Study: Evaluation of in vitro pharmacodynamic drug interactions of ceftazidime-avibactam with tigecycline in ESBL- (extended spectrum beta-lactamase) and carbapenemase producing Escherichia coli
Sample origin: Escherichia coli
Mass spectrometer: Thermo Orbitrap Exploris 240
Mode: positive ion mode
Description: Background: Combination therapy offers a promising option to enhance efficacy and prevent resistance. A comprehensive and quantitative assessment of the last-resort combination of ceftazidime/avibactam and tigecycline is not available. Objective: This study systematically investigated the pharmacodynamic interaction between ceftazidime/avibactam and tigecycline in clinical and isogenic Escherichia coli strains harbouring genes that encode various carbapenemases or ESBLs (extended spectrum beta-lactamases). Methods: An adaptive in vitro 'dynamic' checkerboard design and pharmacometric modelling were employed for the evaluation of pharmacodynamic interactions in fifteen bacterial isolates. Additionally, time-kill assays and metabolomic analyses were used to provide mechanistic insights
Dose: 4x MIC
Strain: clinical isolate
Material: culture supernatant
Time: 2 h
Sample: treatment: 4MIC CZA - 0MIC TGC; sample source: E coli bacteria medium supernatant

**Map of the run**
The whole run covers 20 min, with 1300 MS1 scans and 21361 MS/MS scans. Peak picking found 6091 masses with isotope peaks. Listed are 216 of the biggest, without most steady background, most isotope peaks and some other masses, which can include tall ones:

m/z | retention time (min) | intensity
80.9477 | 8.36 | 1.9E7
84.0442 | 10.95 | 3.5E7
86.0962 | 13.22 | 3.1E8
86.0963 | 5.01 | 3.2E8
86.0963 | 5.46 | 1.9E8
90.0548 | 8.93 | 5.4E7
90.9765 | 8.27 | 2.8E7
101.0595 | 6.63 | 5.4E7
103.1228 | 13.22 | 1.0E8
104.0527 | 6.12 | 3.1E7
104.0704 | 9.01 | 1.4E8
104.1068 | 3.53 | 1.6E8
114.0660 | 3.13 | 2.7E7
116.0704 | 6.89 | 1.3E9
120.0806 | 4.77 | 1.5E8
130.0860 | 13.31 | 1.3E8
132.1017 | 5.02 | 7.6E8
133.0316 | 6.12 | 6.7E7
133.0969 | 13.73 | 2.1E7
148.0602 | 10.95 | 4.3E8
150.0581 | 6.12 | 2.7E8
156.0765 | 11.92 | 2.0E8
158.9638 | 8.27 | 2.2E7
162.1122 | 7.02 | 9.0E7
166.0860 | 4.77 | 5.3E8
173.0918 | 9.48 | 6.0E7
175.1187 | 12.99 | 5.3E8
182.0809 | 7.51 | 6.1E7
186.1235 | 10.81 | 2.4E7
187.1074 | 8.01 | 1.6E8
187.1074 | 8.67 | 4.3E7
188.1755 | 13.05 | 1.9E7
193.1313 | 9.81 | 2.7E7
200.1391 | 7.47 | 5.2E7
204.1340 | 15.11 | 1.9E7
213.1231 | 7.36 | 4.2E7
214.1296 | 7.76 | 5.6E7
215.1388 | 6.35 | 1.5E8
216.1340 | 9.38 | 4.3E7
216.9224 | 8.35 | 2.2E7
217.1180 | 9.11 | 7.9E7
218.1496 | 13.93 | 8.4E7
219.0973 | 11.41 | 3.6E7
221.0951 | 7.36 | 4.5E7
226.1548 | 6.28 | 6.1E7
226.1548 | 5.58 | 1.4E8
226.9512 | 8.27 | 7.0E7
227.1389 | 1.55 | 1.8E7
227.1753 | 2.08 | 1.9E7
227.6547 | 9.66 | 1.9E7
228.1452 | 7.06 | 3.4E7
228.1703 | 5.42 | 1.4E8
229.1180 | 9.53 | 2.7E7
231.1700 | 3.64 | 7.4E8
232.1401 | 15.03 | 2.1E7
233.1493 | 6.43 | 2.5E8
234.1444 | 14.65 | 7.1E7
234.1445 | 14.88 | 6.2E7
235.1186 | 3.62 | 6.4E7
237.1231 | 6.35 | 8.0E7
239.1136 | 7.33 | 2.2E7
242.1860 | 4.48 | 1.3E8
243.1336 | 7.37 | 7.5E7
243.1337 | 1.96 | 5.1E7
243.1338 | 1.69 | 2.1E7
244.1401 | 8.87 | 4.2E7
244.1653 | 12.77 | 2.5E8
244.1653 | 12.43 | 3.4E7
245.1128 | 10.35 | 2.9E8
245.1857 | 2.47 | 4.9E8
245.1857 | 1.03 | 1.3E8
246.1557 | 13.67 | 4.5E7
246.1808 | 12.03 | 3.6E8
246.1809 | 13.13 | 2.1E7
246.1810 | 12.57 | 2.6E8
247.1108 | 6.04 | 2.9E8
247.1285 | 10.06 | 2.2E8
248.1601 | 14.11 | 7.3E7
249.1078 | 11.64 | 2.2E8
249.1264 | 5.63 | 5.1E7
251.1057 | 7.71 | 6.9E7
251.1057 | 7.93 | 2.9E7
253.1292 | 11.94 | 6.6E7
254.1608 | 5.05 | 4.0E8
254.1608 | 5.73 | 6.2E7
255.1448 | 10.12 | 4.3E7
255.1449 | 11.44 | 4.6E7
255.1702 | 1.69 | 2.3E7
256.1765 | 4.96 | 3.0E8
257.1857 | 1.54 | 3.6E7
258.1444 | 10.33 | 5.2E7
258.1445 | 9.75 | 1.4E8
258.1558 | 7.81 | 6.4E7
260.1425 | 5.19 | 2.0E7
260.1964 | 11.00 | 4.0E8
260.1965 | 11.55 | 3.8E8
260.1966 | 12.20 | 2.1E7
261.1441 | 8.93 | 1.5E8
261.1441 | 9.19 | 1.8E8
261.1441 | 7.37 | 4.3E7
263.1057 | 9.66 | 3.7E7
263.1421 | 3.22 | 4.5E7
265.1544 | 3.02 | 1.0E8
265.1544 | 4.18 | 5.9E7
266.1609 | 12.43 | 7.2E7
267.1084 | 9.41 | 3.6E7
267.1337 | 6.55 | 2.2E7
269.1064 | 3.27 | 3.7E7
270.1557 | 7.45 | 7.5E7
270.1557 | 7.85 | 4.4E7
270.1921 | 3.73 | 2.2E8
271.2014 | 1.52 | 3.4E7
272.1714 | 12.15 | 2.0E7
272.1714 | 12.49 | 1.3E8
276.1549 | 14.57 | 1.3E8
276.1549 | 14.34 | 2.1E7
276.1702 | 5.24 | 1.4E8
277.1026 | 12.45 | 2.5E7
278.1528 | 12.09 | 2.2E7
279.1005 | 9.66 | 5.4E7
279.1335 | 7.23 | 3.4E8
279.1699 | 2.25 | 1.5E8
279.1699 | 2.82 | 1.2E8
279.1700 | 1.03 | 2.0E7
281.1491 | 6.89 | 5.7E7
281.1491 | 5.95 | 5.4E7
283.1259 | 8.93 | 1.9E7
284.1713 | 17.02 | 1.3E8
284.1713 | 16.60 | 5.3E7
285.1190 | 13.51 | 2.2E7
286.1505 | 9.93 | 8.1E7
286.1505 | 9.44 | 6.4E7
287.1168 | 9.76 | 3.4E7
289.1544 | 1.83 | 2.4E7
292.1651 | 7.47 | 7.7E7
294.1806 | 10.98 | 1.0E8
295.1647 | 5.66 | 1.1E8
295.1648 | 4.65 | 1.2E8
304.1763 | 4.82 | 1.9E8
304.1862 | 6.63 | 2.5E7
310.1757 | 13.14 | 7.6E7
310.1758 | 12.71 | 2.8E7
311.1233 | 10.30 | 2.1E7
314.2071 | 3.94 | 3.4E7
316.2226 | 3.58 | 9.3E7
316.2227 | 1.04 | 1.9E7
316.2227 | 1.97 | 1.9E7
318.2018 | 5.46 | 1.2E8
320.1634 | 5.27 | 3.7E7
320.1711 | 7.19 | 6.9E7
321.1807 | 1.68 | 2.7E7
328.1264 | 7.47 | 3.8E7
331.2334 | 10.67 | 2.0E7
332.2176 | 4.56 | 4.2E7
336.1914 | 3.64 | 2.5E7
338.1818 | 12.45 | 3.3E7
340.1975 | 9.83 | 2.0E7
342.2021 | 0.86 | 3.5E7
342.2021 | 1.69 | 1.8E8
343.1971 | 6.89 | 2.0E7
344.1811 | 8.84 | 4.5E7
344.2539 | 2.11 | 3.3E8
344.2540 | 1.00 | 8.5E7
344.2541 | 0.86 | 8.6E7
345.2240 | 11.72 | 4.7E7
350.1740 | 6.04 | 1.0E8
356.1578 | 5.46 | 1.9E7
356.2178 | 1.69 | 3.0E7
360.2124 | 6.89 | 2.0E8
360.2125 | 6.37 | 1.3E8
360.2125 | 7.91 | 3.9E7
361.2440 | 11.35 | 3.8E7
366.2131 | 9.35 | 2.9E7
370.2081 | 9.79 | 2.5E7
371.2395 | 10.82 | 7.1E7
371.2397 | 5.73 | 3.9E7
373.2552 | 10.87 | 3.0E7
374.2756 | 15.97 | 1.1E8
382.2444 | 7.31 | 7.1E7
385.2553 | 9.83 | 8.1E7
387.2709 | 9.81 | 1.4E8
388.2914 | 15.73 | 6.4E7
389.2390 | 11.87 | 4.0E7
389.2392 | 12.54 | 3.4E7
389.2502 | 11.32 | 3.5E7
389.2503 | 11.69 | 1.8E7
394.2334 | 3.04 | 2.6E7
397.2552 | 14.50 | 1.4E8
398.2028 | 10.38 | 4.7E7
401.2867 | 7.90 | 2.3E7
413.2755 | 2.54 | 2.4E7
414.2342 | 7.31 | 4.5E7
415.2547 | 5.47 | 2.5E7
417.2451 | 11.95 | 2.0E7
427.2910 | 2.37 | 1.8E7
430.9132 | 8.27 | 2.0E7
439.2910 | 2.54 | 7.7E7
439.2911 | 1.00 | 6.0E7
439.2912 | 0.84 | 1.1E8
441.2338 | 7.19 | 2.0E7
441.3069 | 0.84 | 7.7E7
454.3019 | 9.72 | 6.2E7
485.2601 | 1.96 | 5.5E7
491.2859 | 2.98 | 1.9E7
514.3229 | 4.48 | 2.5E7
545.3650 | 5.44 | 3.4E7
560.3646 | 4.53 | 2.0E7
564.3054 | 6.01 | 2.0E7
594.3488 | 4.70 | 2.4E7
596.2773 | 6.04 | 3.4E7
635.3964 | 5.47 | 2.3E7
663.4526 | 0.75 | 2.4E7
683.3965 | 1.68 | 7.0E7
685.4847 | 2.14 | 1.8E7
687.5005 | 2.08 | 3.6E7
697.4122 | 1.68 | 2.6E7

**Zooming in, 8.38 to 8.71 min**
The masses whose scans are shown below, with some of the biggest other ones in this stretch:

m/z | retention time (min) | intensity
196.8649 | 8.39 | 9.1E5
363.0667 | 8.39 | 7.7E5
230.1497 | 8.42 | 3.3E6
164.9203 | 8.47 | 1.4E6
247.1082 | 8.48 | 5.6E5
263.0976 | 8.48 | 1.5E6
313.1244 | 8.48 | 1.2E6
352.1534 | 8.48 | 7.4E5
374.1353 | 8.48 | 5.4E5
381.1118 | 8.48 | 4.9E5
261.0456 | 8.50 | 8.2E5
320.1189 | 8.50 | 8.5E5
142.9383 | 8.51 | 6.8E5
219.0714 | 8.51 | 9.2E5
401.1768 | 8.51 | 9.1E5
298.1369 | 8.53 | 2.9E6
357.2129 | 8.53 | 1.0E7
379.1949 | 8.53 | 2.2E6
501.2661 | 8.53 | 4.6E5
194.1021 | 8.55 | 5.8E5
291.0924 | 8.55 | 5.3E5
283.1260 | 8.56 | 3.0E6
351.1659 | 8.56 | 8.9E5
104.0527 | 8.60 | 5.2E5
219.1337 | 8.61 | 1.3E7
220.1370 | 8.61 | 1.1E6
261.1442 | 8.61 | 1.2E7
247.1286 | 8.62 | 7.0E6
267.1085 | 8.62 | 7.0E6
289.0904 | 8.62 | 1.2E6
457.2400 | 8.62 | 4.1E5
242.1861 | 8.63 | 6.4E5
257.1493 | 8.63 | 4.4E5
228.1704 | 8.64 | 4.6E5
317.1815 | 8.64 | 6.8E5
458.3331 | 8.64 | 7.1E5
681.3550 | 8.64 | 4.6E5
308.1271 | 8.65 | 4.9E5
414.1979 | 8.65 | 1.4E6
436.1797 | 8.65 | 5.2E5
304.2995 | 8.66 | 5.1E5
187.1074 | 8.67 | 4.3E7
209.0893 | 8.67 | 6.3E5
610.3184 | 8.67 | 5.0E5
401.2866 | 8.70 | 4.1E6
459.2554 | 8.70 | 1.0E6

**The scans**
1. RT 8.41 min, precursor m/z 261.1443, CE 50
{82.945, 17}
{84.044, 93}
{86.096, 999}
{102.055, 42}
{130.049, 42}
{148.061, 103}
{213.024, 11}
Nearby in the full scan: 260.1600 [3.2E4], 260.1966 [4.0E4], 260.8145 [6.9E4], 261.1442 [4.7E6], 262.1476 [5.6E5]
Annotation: Likely Leu-Glu, CC(C)CC(N)C(=O)NC(CCC(=O)O)C(=O)O or a close isomer (C11H20N2O5, [M+H]+).
Peak formulas, by exact mass: 84.044 C4H6NO+; 86.096 C5H12N+; 102.055 C4H8NO2+; 130.049 C5H8NO3+; 148.061 C5H10NO4+

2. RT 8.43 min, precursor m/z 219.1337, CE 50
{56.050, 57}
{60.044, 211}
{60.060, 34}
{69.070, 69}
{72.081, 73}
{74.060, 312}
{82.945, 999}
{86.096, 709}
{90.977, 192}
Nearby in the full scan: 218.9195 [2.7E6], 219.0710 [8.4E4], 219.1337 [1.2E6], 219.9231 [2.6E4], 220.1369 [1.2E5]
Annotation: Likely formula C9H18N2O4 ([M+H]+, ion C9H19N2O4+). Likely class: Carboxylic acids and derivatives. This scan alone may not settle the call. The spectrum may be mixed.
Peak formulas, by exact mass: 56.050 C3H6N+; 60.044 C2H6NO+; 69.070 C5H9+; 72.081 C4H10N+; 74.060 C3H8NO+; 86.096 C5H12N+

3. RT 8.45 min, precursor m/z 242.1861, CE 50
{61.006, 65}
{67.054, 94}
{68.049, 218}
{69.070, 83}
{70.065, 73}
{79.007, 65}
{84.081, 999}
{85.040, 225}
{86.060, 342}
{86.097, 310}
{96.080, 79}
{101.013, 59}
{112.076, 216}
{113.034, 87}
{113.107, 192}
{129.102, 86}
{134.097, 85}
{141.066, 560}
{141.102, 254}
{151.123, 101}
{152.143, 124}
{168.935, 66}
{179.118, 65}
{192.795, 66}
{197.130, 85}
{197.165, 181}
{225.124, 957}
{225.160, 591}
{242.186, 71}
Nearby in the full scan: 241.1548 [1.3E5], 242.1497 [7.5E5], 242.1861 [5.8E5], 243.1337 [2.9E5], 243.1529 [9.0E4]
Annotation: Likely formula C12H23N3O2 ([M+H]+, ion C12H24N3O2+). The spectrum may be mixed.
Peak formulas, by exact mass: 67.054 C5H7+; 68.049 C4H6N+; 69.070 C5H9+; 70.065 C4H8N+; 84.081 C5H10N+; 85.040 C3H5N2O+; 86.060 C4H8NO+; 86.097 C5H12N+; 96.080 C6H10N+; 112.076 C6H10NO+; 113.034 C4H5N2O2+; 113.107 C6H13N2+; 129.102 C6H13N2O+; 134.097 C9H12N+; 141.066 C6H9N2O2+; 141.102 C7H13N2O+; 151.123 C9H15N2+; 152.143 C10H18N+; 179.118 C10H15N2O+; 197.165 C11H21N2O+; 225.160 C12H21N2O2+; 242.186 precursor
Possible structures for C12H23N3O2 [M+H]+ (probability): 3-(4-aminobutyl)-6-(2-methylpropyl)piperazine-2,5-dione, CC(C)CC1NC(=O)C(CCCCN)NC1=O (0.29); 3-(4-aminobutyl)-6-[(2S)-butan-2-yl]piperazine-2,5-dione, CCC(C)C1NC(=O)C(CCCCN)NC1=O (in silico) (0.09); none of these (0.62)

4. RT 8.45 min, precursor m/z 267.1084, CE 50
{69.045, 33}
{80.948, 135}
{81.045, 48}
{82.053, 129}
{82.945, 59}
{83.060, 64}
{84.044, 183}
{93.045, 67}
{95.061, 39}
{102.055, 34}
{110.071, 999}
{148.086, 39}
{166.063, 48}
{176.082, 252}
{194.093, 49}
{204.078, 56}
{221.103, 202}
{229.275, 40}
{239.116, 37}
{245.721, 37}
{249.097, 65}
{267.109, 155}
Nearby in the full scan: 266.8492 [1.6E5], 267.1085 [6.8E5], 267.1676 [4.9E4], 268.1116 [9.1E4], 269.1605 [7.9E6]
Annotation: [M+H]+ of C11H14N4O4; a weak lead is O=C1CCC(C(=O)NC(Cc2cnc[nH]2)C(=O)O)N1 or something close to it.
Peak formulas, by exact mass: 81.045 C4H5N2+; 83.060 C4H7N2+; 84.044 C4H6NO+; 93.045 C5H5N2+; 110.071 C5H8N3+; 176.082 C9H10N3O+; 194.093 C9H12N3O2+; 221.103 C10H13N4O2+; 267.109 precursor
Possible structures for C11H14N4O4 [M+H]+ (probability): O=C1CCC(C(=O)NC(Cc2cnc[nH]2)C(=O)O)N1 (0.36); none of these (0.64)

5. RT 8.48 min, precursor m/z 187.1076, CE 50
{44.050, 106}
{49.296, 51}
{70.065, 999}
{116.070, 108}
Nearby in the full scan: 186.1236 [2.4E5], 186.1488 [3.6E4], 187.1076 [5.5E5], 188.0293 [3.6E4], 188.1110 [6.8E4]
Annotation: Likely formula C8H14N2O3 ([M+H]+, ion C8H15N2O3+). Likely class: Carboxylic acids and derivatives.
Peak formulas, by exact mass: 44.050 C2H6N+; 70.065 C4H8N+; 116.070 C5H10NO2+
Possible structures for C8H14N2O3 [M+H]+ (probability): Alanyl-proline, CC(N)C(=O)N1CCCC1C(=O)O (0.37); none of these (0.63)

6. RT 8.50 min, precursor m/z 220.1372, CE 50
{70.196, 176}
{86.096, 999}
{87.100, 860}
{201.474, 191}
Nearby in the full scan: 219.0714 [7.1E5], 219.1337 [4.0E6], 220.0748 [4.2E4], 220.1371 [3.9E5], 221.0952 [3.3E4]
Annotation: The ion is C9H19N2O4+. The selected precursor is its M+1 isotope peak.

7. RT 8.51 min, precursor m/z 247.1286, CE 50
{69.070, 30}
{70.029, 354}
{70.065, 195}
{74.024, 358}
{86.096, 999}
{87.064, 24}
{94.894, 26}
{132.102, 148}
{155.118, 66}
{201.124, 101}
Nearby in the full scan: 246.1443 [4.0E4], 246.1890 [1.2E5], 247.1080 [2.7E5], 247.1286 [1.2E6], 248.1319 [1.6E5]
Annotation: Likely formula C10H18N2O5 ([M+H]+, ion C10H19N2O5+).
Peak formulas, by exact mass: 70.029 C3H4NO+; 70.065 C4H8N+; 74.024 C2H4NO2+; 86.096 C5H12N+; 132.102 C6H14NO2+; 155.118 C8H15N2O+
Possible structures for C10H18N2O5 [M+H]+ (probability): beta-Aspartylleucine, CC(C)CC(NC(=O)CC(N)C(=O)O)C(=O)O (0.43); Asp-Ile, CCC(C)C(NC(=O)C(N)CC(=O)O)C(=O)O (0.03); none of these (0.54)

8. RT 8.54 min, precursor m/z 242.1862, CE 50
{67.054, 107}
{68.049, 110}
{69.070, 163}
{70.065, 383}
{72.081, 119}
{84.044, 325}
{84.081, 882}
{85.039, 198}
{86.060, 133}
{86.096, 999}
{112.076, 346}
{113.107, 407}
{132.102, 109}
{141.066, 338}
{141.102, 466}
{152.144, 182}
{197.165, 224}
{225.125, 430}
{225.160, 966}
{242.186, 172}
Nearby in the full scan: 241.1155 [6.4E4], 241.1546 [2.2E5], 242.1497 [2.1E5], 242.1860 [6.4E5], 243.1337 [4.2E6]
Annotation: Likely formula C12H23N3O2 ([M+H]+, ion C12H24N3O2+).
Peak formulas, by exact mass: 67.054 C5H7+; 68.049 C4H6N+; 69.070 C5H9+; 70.065 C4H8N+; 72.081 C4H10N+; 84.044 C4H6NO+; 84.081 C5H10N+; 85.039 C3H5N2O+; 86.060 C4H8NO+; 86.096 C5H12N+; 112.076 C6H10NO+; 113.107 C6H13N2+; 132.102 C6H14NO2+; 141.066 C6H9N2O2+; 141.102 C7H13N2O+; 152.144 C10H18N+; 197.165 C11H21N2O+; 225.160 C12H21N2O2+; 242.186 precursor
Possible structures for C12H23N3O2 [M+H]+ (probability): 3-(4-aminobutyl)-6-(2-methylpropyl)piperazine-2,5-dione, CC(C)CC1NC(=O)C(CCCCN)NC1=O (0.34); 3-(4-aminobutyl)-6-[(2S)-butan-2-yl]piperazine-2,5-dione, CCC(C)C1NC(=O)C(CCCCN)NC1=O (in silico) (0.12); none of these (0.54)

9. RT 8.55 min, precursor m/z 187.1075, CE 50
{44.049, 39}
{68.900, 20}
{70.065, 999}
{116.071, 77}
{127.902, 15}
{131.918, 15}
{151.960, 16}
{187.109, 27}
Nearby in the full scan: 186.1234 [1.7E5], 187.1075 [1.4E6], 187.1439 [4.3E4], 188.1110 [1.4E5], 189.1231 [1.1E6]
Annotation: Likely formula C8H14N2O3 ([M+H]+, ion C8H15N2O3+).
Peak formulas, by exact mass: 70.065 C4H8N+; 116.071 C5H10NO2+; 187.109 precursor
Possible structures for C8H14N2O3 [M+H]+ (probability): Alanyl-proline, CC(N)C(=O)N1CCCC1C(=O)O (0.37); none of these (0.63)

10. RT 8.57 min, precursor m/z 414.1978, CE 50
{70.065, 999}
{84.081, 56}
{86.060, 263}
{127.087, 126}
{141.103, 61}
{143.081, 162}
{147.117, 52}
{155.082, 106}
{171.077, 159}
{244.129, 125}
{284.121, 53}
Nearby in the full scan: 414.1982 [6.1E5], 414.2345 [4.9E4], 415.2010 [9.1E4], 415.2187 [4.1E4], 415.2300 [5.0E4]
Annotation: Likely formula C17H27N5O7 ([M+H]+, ion C17H28N5O7+). Likely class: Polypeptides.
Peak formulas, by exact mass: 70.065 C4H8N+; 84.081 C5H10N+; 86.060 C4H8NO+; 127.087 C6H11N2O+; 141.103 C7H13N2O+; 143.081 C6H11N2O2+; 147.117 C11H15+; 155.082 C7H11N2O2+; 171.077 C7H11N2O3+; 244.129 C10H18N3O4+

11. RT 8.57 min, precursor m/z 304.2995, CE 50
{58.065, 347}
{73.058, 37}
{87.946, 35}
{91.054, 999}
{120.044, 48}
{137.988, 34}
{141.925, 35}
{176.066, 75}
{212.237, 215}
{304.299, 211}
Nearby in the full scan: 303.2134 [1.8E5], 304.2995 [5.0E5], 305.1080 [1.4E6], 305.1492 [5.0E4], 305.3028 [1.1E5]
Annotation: [M]+ of C21H38N: Benzododecinium, CCCCCCCCCCCC[N+](C)(C)Cc1ccccc1, or an isomer much like it. Likely class: Benzene and substituted derivatives.
Peak formulas, by exact mass: 58.065 C3H8N+; 91.054 C7H7+; 212.237 C14H30N+; 304.299 precursor

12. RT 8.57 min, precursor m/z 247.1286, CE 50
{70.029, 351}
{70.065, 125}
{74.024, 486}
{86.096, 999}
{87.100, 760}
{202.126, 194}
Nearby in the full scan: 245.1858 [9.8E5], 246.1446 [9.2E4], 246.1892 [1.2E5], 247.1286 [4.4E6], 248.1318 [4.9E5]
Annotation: Likely formula C10H18N2O5 ([M+H]+, ion C10H19N2O5+).
Peak formulas, by exact mass: 70.029 C3H4NO+; 70.065 C4H8N+; 74.024 C2H4NO2+; 86.096 C5H12N+

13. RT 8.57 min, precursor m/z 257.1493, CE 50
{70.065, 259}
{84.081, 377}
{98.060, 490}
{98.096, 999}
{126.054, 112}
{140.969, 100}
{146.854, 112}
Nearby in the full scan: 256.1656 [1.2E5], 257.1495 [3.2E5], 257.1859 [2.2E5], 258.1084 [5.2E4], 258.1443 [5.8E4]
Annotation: Likely formula C12H20N2O4 ([M+H]+, ion C12H21N2O4+). Likely class: Carboxylic acids and derivatives.
Peak formulas, by exact mass: 70.065 C4H8N+; 84.081 C5H10N+; 98.060 C5H8NO+; 98.096 C6H12N+; 126.054 C6H8NO2+
Possible structures for C12H20N2O4 [M+H]+ (probability): CCC(C)C(NC(=O)CN1CCCC1=O)C(=O)O (0.10); CC(C)CC(NC(=O)C1CCCN1C=O)C(=O)O (in silico) (0.06); CCC(C)C(NC(=O)C1CCCN1C=O)C(=O)O (in silico) (0.05); CC(C)CC(NC(=O)CN1CCCC1=O)C(=O)O (0.03); none of these (0.76)

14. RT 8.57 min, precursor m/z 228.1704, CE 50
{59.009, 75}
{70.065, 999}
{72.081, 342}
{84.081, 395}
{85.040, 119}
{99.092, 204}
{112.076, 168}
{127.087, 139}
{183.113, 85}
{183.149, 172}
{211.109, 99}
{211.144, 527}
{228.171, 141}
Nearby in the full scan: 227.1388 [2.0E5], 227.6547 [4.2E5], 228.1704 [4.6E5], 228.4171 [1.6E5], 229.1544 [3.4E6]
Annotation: The ion is C11H22N3O2+.
Peak formulas, by exact mass: 70.065 C4H8N+; 72.081 C4H10N+; 84.081 C5H10N+; 85.040 C3H5N2O+; 99.092 C5H11N2+; 112.076 C6H10NO+; 127.087 C6H11N2O+; 183.113 C9H15N2O2+; 183.149 C10H19N2O+; 211.144 C11H19N2O2+; 228.171 precursor
Possible structures for C11H21N3O2 [M+H]+ (probability): CC(C)CC1NC(=O)C(CCCN)NC1=O (in silico) (0.07); 3-(4-aminobutyl)-6-propan-2-ylpiperazine-2,5-dione, CC(C)C1NC(=O)C(CCCCN)NC1=O (in silico) (0.04); none of these (0.89)

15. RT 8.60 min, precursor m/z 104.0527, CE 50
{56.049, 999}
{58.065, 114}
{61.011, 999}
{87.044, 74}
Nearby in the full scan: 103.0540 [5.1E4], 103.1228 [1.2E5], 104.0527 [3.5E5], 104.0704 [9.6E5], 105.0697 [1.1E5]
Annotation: The ion is C4H10NS+. May be an in-source fragment.
Peak formulas, by exact mass: 56.049 C3H6N+; 58.065 C3H8N+; 61.011 C2H5S+

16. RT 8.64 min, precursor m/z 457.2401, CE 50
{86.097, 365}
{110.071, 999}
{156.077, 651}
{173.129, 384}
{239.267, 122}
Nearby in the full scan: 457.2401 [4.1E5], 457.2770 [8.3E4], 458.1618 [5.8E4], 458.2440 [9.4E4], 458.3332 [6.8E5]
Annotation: Ion formula probably C19H33N6O7+.
Peak formulas, by exact mass: 86.097 C5H12N+; 110.071 C5H8N3+; 156.077 C6H10N3O2+; 173.129 C8H17N2O2+
Possible structures for C19H32N6O7 [M+H]+ (probability): CCC(C)C(NC(=O)C(CO)NC(=O)C(N)C(C)O)C(=O)NC(Cc1cnc[nH]1)C(=O)O (in silico) (0.11); none of these (0.89)

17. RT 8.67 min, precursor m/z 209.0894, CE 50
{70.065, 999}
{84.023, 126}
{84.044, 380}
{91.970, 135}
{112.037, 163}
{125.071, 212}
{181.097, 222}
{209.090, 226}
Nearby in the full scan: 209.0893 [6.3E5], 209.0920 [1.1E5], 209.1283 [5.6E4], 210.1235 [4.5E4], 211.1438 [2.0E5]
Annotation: Elutes with scan 5, and together they fit one molecule, C8H14N2O3, as [M+H]+ there and [M+Na]+ here. [M+Na]+ of C8H14N2O3; a weak lead is Alanyl-proline, CC(N)C(=O)N1CCCC1C(=O)O or something close to it. This ion alone may not settle the call.
Peak formulas, by exact mass: 70.065 C4H8N+; 84.044 C4H6NO+; 112.037 C3H7NNaO2+; 125.071 C6H9N2O+; 209.090 precursor

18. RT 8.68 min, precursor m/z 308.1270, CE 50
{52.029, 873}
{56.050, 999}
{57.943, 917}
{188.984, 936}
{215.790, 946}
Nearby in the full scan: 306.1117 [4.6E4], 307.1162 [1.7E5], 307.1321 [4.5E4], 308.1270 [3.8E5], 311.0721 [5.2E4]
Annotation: The ion is C11H22N3O5S+. This scan alone may not settle the call. Much of the strong signal is not assigned to this ion.

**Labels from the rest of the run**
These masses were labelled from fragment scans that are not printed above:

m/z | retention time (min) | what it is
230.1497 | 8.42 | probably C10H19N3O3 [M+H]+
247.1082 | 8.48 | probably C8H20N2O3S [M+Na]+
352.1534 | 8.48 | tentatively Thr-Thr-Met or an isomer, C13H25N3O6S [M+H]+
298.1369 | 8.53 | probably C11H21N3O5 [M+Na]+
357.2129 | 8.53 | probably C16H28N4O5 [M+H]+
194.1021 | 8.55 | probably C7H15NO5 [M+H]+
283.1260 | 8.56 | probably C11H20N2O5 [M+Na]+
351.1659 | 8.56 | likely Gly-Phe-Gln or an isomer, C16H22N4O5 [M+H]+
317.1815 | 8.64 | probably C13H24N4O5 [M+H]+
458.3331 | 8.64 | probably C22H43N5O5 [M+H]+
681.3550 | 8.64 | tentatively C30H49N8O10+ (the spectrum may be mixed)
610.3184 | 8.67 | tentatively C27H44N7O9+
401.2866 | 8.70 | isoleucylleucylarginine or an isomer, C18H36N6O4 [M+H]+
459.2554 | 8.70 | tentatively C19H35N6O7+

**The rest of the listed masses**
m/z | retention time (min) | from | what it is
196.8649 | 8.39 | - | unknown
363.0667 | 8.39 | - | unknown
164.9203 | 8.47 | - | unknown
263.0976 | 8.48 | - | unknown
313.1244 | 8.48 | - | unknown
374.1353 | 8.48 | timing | probably [M+Na]+ of the molecule that gives 352.1534 (tentatively Thr-Thr-Met or an isomer)
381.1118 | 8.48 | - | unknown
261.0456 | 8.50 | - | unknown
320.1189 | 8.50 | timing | probably [M+2Na-H]+ of the molecule that gives 298.1369 (C11H21N3O5)
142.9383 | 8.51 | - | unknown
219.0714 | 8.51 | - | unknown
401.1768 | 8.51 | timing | probably [M+2Na-H]+ of the molecule that gives 357.2129 (C16H28N4O5)
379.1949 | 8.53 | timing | probably [M+Na]+ of the molecule that gives 357.2129 (C16H28N4O5)
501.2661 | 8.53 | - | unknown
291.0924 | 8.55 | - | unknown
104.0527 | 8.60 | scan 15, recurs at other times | C4H10NS+ (perhaps background, or a peak's tail)
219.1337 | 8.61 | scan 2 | probably C9H18N2O4 [M+H]+ (the spectrum may be mixed)
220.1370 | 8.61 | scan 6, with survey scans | probably an isotope peak of 219.1337
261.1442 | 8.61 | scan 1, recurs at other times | likely Leu-Glu or an isomer, C11H20N2O5 [M+H]+ (perhaps background, or a peak's tail)
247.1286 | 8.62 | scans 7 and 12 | probably C10H18N2O5 [M+H]+
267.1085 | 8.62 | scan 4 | tentatively O=C1CCC(C(=O)NC(Cc2cnc[nH]2)C(=O)O)N1 or an isomer, C11H14N4O4 [M+H]+
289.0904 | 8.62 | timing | probably [M+Na]+ of the molecule that gives 267.1085 (tentatively O=C1CCC(C(=O)NC(Cc2cnc[nH]2)C(=O)O)N1 or an isomer)
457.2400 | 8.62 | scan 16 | tentatively C19H33N6O7+
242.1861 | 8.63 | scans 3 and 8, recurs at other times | probably C12H23N3O2 [M+H]+ (the spectrum may be mixed) (perhaps background, or a peak's tail)
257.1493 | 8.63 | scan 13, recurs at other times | probably C12H20N2O4 [M+H]+ (perhaps background, or a peak's tail)
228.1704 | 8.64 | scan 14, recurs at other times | C11H22N3O2+ (perhaps background, or a peak's tail)
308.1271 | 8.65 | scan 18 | probably C11H22N3O5S+ (the spectrum may be mixed)
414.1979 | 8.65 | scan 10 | probably C17H27N5O7 [M+H]+
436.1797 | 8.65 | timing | probably [M+Na]+ of the molecule that gives 414.1979 (C17H27N5O7)
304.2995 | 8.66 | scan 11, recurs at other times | Benzododecinium or an isomer, C21H38N [M]+, usually a lab contaminant (perhaps background, or a peak's tail)
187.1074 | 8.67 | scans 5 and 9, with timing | probably [M+H]+ of the molecule that gives 209.0893 (tentatively Alanyl-proline or an isomer)
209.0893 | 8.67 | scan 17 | tentatively Alanyl-proline or an isomer, C8H14N2O3 [M+Na]+

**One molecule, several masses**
- At 8.48 min, 2 masses probably come from one molecule, tentatively Thr-Thr-Met or an isomer (C13H25N3O6S): 352.1534 [M+H]+ and 374.1353 [M+Na]+.
- At 8.53 min, 3 masses probably come from one molecule, C16H28N4O5: 357.2129 [M+H]+, 379.1949 [M+Na]+ and 401.1768 [M+2Na-H]+.
- At 8.53 min, 2 masses probably come from one molecule, C11H21N3O5: 298.1369 [M+Na]+ and 320.1189 [M+2Na-H]+.
- At 8.62 min, 2 masses probably come from one molecule, tentatively O=C1CCC(C(=O)NC(Cc2cnc[nH]2)C(=O)O)N1 or an isomer (C11H14N4O4): 267.1085 [M+H]+ and 289.0904 [M+Na]+.
- At 8.65 min, 2 masses probably come from one molecule, C17H27N5O7: 414.1979 [M+H]+ and 436.1797 [M+Na]+.
- At 8.67 min, 2 masses probably come from one molecule, tentatively Alanyl-proline or an isomer (C8H14N2O3): 209.0893 [M+Na]+ and 187.1074 [M+H]+.